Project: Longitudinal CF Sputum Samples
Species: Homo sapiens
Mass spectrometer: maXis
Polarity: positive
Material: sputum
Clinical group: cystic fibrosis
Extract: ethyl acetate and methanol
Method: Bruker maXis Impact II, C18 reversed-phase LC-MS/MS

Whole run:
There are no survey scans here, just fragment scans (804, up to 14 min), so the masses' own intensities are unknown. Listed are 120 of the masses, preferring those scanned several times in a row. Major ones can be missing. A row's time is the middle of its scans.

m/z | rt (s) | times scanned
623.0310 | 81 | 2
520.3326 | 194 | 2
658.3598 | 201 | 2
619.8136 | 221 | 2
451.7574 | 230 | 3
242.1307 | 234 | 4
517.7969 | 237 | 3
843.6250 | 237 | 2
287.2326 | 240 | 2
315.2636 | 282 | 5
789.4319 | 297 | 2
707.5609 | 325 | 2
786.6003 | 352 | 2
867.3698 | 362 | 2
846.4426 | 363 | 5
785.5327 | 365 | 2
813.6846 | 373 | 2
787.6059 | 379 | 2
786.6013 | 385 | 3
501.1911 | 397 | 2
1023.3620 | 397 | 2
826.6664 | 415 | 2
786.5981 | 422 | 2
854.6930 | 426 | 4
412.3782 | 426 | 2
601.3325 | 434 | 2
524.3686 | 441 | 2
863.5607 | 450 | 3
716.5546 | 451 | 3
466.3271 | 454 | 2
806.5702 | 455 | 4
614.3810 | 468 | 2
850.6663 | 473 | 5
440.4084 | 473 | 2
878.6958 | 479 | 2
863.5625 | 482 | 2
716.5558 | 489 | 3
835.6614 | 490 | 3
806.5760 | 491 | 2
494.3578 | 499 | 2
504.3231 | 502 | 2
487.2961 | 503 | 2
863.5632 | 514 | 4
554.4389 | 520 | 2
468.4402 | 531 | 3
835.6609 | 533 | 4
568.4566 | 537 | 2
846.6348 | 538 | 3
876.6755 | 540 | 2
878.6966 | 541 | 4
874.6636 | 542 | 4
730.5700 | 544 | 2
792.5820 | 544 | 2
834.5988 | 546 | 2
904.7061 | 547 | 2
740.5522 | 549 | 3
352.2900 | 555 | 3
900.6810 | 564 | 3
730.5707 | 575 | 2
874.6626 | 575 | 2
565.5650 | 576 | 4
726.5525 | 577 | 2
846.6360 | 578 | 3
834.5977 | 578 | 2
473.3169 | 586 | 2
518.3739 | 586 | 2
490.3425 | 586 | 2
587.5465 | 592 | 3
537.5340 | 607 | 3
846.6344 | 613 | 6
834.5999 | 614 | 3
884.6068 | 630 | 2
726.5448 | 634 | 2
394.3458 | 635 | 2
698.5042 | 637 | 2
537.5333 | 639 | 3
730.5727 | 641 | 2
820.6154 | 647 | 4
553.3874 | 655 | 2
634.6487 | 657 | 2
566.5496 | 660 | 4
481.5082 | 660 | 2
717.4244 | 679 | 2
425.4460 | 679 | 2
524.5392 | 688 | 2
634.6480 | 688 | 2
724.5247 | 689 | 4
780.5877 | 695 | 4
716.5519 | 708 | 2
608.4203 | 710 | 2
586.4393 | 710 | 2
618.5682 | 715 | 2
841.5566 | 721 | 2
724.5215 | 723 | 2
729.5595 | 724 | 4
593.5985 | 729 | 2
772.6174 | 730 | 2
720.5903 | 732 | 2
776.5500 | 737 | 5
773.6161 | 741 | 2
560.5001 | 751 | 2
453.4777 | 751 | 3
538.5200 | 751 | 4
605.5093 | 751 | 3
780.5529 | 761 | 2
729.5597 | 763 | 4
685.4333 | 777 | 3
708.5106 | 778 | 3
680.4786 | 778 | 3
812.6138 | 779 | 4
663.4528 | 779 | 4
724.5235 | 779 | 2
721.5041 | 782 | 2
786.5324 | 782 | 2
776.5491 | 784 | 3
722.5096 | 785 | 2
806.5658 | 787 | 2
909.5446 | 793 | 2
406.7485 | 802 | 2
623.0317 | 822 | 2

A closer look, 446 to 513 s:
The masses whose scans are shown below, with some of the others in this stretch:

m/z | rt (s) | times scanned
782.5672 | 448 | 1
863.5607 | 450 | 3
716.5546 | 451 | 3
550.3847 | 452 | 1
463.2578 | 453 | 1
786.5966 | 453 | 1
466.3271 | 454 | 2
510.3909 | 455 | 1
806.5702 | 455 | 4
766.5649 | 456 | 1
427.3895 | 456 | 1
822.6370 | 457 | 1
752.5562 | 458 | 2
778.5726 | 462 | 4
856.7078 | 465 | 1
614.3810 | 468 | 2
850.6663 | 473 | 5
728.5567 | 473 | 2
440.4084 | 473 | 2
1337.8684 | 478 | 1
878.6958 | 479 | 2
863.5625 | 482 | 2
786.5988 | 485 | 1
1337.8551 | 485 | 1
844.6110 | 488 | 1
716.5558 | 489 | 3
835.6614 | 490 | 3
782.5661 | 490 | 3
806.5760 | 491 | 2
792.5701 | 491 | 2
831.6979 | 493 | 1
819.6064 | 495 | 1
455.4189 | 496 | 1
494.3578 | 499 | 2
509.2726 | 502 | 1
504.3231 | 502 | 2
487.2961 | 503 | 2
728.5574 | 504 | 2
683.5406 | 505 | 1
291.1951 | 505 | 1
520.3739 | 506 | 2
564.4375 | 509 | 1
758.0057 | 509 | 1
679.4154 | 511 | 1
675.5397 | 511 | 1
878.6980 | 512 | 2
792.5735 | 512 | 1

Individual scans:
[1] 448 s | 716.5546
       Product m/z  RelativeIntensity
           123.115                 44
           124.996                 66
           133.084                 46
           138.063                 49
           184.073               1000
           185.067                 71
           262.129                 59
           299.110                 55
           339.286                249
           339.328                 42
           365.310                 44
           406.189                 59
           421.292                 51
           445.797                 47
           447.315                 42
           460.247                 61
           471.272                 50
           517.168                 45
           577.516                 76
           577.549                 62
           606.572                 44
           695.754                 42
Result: Level 3: PC O-32:2 | C40H78NO7P | [M+H]+.
Fragment ions: 339.328 C22H43O2+

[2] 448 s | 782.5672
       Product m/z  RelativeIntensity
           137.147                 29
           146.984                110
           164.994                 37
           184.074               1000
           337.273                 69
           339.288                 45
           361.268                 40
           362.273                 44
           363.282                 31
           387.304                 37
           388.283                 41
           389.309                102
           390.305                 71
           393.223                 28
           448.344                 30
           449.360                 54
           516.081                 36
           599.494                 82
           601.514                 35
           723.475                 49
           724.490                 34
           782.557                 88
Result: Probably PC 36:4, C44H80NO8P, as [M+H]+. Confidence 0.90.
Fragment ions: 337.273 C21H37O3+

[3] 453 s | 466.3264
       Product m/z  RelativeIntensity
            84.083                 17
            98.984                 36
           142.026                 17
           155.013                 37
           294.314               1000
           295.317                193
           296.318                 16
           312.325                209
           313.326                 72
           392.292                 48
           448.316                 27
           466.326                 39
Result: Ion formula C23H49NO6P+; adduct and structure open. A better scan would help confirm this.

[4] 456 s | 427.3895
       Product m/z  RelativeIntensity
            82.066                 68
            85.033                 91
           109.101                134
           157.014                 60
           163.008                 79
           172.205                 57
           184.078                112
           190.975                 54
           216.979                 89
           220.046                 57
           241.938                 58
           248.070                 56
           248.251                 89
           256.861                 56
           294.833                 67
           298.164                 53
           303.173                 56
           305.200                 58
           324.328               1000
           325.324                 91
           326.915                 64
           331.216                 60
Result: Best ion formula, uncertain: C25H51N2O3+. Confidence 0.61.
Structure candidates for C25H50N2O3 [M+H]+, most likely first: 0.30 carboxymethyl-dimethyl-[3-(octadecanoylamino)propyl]azanium, CCCCCCCCCCCCCCCCCC(=O)NCCC[N+](C)(C)CC(=O)[O-] | 0.05 CC(C)CCCCCCCCCCCCCCC(=O)NCCC[N+](C)(C)CC(=O)[O-] | 0.65 none of these
Fragment ions: 325.324 C20H41N2O+ | 324.328 C21H42NO+ | 109.101 C8H13+ | 82.066 C5H8N+

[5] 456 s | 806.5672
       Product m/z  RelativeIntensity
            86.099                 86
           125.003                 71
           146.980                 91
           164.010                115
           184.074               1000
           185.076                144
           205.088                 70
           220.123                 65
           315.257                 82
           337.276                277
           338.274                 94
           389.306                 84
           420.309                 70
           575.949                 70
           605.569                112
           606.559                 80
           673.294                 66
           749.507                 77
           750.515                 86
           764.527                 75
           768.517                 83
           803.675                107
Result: Ion C46H81NO8P+, likely [M+H]+ of C46H80NO8P; structure open. Confidence 0.84. Class: Glycerophospholipids.
Fragment ions: 764.527 C43H75NO8P+ | 389.306 C25H41O3+ | 337.276 C21H37O3+ | 164.010 C4H7NO4P+

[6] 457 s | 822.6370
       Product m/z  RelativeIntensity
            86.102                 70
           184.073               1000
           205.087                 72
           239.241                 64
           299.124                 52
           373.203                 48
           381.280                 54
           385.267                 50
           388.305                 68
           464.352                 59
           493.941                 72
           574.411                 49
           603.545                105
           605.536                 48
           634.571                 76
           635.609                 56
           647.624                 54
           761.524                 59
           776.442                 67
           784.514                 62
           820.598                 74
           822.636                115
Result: Probably PC O-40:5, C48H88NO7P, as [M+H]+. Confidence 0.75.
Fragment ions: 822.636 C48H89NO7P+ (precursor) | 464.352 C24H51NO5P+ | 205.087 C12H13O3+

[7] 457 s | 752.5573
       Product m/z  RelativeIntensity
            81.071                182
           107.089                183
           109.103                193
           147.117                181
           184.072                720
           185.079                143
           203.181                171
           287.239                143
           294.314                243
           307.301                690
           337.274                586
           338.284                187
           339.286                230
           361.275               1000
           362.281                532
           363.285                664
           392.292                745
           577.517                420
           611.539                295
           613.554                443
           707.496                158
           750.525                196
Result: Ion formula C43H79NO7P+; adduct and structure open. Confidence 0.99. Class: Glycerophospholipids.
Fragment ions: 613.554 C41H73O3+ | 611.539 C41H71O3+ | 392.292 C20H43NO4P+ | 362.281 C19H41NO3P+ | 361.275 C23H37O3+ | 337.274 C21H37O3+ | 307.301 C21H39O+ | 287.239 C20H31O+ | 203.181 C15H23+ | 147.117 C11H15+

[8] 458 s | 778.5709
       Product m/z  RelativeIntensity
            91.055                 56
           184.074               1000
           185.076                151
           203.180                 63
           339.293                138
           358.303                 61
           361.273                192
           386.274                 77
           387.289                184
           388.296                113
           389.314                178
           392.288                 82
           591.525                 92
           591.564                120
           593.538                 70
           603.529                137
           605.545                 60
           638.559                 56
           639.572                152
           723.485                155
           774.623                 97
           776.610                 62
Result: Best ion formula, uncertain: C45H81NO7P+. Confidence 0.75.
Fragment ions: 639.572 C43H75O3+ | 388.296 C21H43NO3P+ | 387.289 C25H39O3+ | 361.273 C23H37O3+ | 339.293 C24H37N+• | 203.180 C15H23+ | 91.055 C7H7+

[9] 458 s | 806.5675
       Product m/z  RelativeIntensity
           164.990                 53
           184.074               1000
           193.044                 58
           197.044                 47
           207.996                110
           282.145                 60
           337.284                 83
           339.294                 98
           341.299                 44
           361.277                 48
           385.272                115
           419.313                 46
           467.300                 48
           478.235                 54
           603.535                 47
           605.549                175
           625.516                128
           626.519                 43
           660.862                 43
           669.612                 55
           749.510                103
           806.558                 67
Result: Fragments are those of a phosphatidylcholine. Mass fits PC 38:6, C46H80NO8P, as [M+H]+.
Fragment ions: 749.510 C43H74O8P+ | 605.549 C39H73O4+ | 603.535 C39H71O4+ | 478.235 C25H37NO6P+ | 385.272 C18H42O6P+ | 361.277 C23H37O3+ | 197.044 C9H9O5+

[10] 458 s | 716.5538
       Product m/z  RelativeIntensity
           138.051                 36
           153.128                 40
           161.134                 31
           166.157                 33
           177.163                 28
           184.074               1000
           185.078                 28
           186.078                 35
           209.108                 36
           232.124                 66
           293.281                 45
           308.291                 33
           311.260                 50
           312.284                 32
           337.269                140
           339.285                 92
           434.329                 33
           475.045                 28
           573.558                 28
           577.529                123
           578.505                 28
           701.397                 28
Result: [M+H]+ of PC O-32:2, C40H78NO7P (rule-based lipid annotation).
Fragment ions: 311.260 C19H35O3+ | 153.128 C10H17O+

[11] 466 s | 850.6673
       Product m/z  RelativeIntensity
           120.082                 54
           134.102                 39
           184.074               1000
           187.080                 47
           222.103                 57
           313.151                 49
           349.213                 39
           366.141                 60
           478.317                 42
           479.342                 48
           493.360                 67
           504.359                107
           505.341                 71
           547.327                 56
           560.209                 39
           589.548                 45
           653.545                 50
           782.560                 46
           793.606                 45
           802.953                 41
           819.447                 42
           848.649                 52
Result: ether phosphatidylcholine; PC O-42:5; C50H92NO7P; [M+H]+.
Fragment ions: 120.082 C8H10N+

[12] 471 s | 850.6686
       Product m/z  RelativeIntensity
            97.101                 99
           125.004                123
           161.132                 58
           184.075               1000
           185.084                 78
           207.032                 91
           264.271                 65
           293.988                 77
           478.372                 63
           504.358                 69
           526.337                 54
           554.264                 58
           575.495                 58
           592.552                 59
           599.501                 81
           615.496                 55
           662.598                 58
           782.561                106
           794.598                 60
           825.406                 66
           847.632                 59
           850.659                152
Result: ether phosphatidylcholine; PC O-42:5; C50H92NO7P; [M+H]+.
Fragment ions: 615.496 C39H68O3P+ | 161.132 C12H17+ | 97.101 C7H13+

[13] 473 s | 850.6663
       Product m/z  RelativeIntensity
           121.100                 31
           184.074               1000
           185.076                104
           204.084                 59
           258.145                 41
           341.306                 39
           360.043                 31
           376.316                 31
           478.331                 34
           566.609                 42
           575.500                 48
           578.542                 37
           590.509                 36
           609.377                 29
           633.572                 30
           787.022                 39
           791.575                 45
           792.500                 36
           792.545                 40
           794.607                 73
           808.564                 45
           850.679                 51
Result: [M+H]+ of PC O-42:5, C50H92NO7P (rule-based lipid annotation).
Fragment ions: 850.679 C50H93NO7P+ (precursor) | 794.607 C46H85NO7P+

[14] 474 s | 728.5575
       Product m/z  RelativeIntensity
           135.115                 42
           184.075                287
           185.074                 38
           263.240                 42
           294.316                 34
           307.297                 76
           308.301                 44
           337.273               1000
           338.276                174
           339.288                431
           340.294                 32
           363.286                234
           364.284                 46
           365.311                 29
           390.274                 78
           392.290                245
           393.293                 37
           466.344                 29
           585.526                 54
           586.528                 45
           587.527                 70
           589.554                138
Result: Ion formula C41H79NO7P+; adduct and structure open. Confidence 1.00. Class: Glycerophospholipids.
Fragment ions: 589.554 C39H73O3+ | 585.526 C39H69O3+ | 337.273 C21H37O3+

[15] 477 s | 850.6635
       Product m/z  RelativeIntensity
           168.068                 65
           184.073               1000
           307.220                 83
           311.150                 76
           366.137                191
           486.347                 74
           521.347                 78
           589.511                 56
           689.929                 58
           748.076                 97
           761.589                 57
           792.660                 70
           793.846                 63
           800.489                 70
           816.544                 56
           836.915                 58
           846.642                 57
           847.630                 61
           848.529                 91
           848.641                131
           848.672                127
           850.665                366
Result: Lipid: PC O-42:5 (C50H92NO7P, [M+H]+).
Fragment ions: 850.665 C50H93NO7P+ (precursor) | 761.589 C46H82O6P+

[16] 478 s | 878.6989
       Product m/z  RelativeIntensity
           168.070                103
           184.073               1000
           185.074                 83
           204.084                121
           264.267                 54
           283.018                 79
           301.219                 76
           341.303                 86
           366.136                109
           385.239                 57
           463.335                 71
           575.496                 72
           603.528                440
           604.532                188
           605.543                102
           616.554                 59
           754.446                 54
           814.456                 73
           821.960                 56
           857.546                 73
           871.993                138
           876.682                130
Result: Lipid: PC O-44:5 (C52H96NO7P, [M+H]+).
Fragment ions: 385.239 C24H33O4+ | 301.219 C20H29O2+

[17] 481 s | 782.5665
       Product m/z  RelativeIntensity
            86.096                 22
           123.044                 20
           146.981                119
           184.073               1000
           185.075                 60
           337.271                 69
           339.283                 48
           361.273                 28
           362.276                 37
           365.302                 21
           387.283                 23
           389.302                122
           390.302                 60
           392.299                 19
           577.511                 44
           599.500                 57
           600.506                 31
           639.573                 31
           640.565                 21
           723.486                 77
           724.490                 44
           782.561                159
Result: Ion formula C42H82NNaO8P+; adduct and structure open. Confidence 0.97. Class: Glycerophospholipids.
Fragment ions: 782.561 C42H82NNaO8P+ (precursor) | 724.490 C38H72NNaO8P+ | 390.302 C24H40NO3+ | 389.302 C23H42NaO3+ | 337.271 C19H38NaO3+ | 146.981 C2H5NaO4P+

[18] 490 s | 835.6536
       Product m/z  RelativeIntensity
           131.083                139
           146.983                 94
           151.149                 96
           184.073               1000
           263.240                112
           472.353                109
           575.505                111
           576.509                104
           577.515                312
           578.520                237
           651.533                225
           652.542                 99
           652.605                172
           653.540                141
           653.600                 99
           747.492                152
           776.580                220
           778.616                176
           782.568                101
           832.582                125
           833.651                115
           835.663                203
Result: A weak lead: PS O-39:1, C45H88NO9P, [M+NH4]+. Confidence 0.58.
Fragment ions: 835.663 C45H92N2O9P+ (precursor) | 776.580 C42H83NO9P+ | 652.605 C44H78NO2+ | 651.533 C36H76O7P+ | 577.515 C32H69N2O6+ | 151.149 C11H19+ | 131.083 C5H11N2O2+

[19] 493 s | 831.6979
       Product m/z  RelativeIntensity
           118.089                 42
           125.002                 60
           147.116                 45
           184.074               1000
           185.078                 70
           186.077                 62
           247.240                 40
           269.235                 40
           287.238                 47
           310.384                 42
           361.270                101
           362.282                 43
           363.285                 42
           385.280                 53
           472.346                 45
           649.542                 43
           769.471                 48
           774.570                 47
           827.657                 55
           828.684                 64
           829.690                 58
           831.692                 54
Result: Best ion formula, uncertain: C47H96N2O7P+. A better scan would help confirm this. Confidence 0.52.
Fragment ions: 831.692 C47H96N2O7P+ (precursor) | 362.282 C19H41NO3P+ | 287.238 C20H31O+ | 247.240 C13H31N2O2+

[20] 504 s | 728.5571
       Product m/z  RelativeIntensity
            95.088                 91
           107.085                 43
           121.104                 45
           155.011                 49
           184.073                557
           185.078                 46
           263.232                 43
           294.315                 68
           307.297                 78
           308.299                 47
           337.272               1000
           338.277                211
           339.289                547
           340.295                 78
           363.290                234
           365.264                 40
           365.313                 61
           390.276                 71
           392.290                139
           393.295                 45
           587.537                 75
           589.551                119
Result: Ion formula C41H79NO7P+; adduct and structure open. Confidence 1.00. Class: Glycerophospholipids.
Fragment ions: 390.276 C20H41NO4P+ | 363.290 C23H39O3+ | 339.289 C21H39O3+ | 294.315 C20H40N+ | 155.011 C3H8O5P+ | 107.085 C8H11+

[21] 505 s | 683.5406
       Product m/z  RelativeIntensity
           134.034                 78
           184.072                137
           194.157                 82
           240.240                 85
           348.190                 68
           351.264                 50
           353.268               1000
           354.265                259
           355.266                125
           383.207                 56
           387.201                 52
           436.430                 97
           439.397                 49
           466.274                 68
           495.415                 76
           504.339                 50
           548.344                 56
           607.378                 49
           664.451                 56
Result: Ion formula C38H76NaO8+; adduct and structure open. Confidence 0.95.
Fragment ions: 387.201 C17H32NaO8+

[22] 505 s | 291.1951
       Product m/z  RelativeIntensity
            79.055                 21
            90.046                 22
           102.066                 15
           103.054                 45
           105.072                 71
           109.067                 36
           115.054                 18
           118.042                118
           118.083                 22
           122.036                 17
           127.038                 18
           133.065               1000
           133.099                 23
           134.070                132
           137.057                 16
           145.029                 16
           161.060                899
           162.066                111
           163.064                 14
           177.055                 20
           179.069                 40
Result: Neutral formula C18H26O3 ([M+H]+); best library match Octinoxate, SMILES CCCCC(CC)COC(=O)C=Cc1ccc(OC)cc1. Compound class: Cinnamic acids and derivatives.
Fragment ions: 161.060 C10H9O2+ from *C(=O)C=Cc1ccc(OC)cc1 | 133.065 C9H9O+ from *C=Cc1ccc(OC)cc1 | 118.042 C8H6O+•

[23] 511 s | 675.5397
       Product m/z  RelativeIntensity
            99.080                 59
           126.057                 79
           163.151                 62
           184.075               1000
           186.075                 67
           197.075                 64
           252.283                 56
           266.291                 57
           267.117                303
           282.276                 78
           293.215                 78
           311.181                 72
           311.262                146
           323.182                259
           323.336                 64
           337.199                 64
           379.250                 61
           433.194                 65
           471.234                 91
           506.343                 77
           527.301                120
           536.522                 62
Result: sphingomyelin; SM 32:1;O2; C37H75N2O6P; [M+H]+. Only the total of carbons and double bonds is known.

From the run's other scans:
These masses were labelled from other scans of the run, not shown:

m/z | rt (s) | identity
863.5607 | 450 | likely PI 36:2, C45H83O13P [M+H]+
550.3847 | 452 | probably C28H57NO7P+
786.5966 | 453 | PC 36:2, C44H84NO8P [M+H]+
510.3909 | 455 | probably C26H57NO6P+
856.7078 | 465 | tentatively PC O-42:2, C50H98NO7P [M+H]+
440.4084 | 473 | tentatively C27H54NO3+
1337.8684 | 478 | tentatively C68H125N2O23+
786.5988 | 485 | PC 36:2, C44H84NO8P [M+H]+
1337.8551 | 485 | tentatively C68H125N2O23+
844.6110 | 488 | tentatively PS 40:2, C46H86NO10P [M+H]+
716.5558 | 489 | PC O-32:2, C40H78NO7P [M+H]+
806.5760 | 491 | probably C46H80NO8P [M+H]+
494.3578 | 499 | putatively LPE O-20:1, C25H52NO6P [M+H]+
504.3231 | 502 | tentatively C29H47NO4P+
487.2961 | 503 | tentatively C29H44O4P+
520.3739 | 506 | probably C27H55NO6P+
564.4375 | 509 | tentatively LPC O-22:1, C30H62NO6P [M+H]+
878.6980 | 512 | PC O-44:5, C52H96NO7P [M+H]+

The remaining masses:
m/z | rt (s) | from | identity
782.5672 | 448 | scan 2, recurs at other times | likely PC 36:4, C44H80NO8P [M+H]+ (perhaps background, or a peak's tail)
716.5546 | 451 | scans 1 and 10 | PC O-32:2, C40H78NO7P [M+H]+
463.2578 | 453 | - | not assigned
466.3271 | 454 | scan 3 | probably C23H49NO6P+
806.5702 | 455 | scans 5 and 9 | PC 38:6, C46H80NO8P [M+H]+
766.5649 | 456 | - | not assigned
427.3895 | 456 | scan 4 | tentatively C25H51N2O3+
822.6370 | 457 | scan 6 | likely PC O-40:5, C48H88NO7P [M+H]+
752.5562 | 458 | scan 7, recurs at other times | C43H79NO7P+ (perhaps background, or a peak's tail)
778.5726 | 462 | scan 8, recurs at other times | tentatively C45H81NO7P+ (perhaps background, or a peak's tail)
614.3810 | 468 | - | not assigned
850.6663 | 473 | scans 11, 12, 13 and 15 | PC O-42:5, C50H92NO7P [M+H]+
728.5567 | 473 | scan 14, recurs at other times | C41H79NO7P+ (perhaps background, or a peak's tail)
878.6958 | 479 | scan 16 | PC O-44:5, C52H96NO7P [M+H]+
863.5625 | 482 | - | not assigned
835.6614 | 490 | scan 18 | tentatively PS O-39:1, C45H88NO9P [M+NH4]+
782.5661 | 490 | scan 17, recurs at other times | C42H82NNaO8P+ (perhaps background, or a peak's tail)
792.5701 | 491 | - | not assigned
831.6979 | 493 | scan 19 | tentatively C47H96N2O7P+
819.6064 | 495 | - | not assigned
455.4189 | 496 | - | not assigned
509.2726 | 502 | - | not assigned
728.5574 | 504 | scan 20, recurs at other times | C41H79NO7P+ (perhaps background, or a peak's tail)
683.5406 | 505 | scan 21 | C38H76NaO8+
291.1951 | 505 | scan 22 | putatively Octinoxate, C18H26O3 [M+H]+, usually a lab contaminant
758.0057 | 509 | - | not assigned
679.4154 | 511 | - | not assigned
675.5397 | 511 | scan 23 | SM 32:1;O2, C37H75N2O6P [M+H]+
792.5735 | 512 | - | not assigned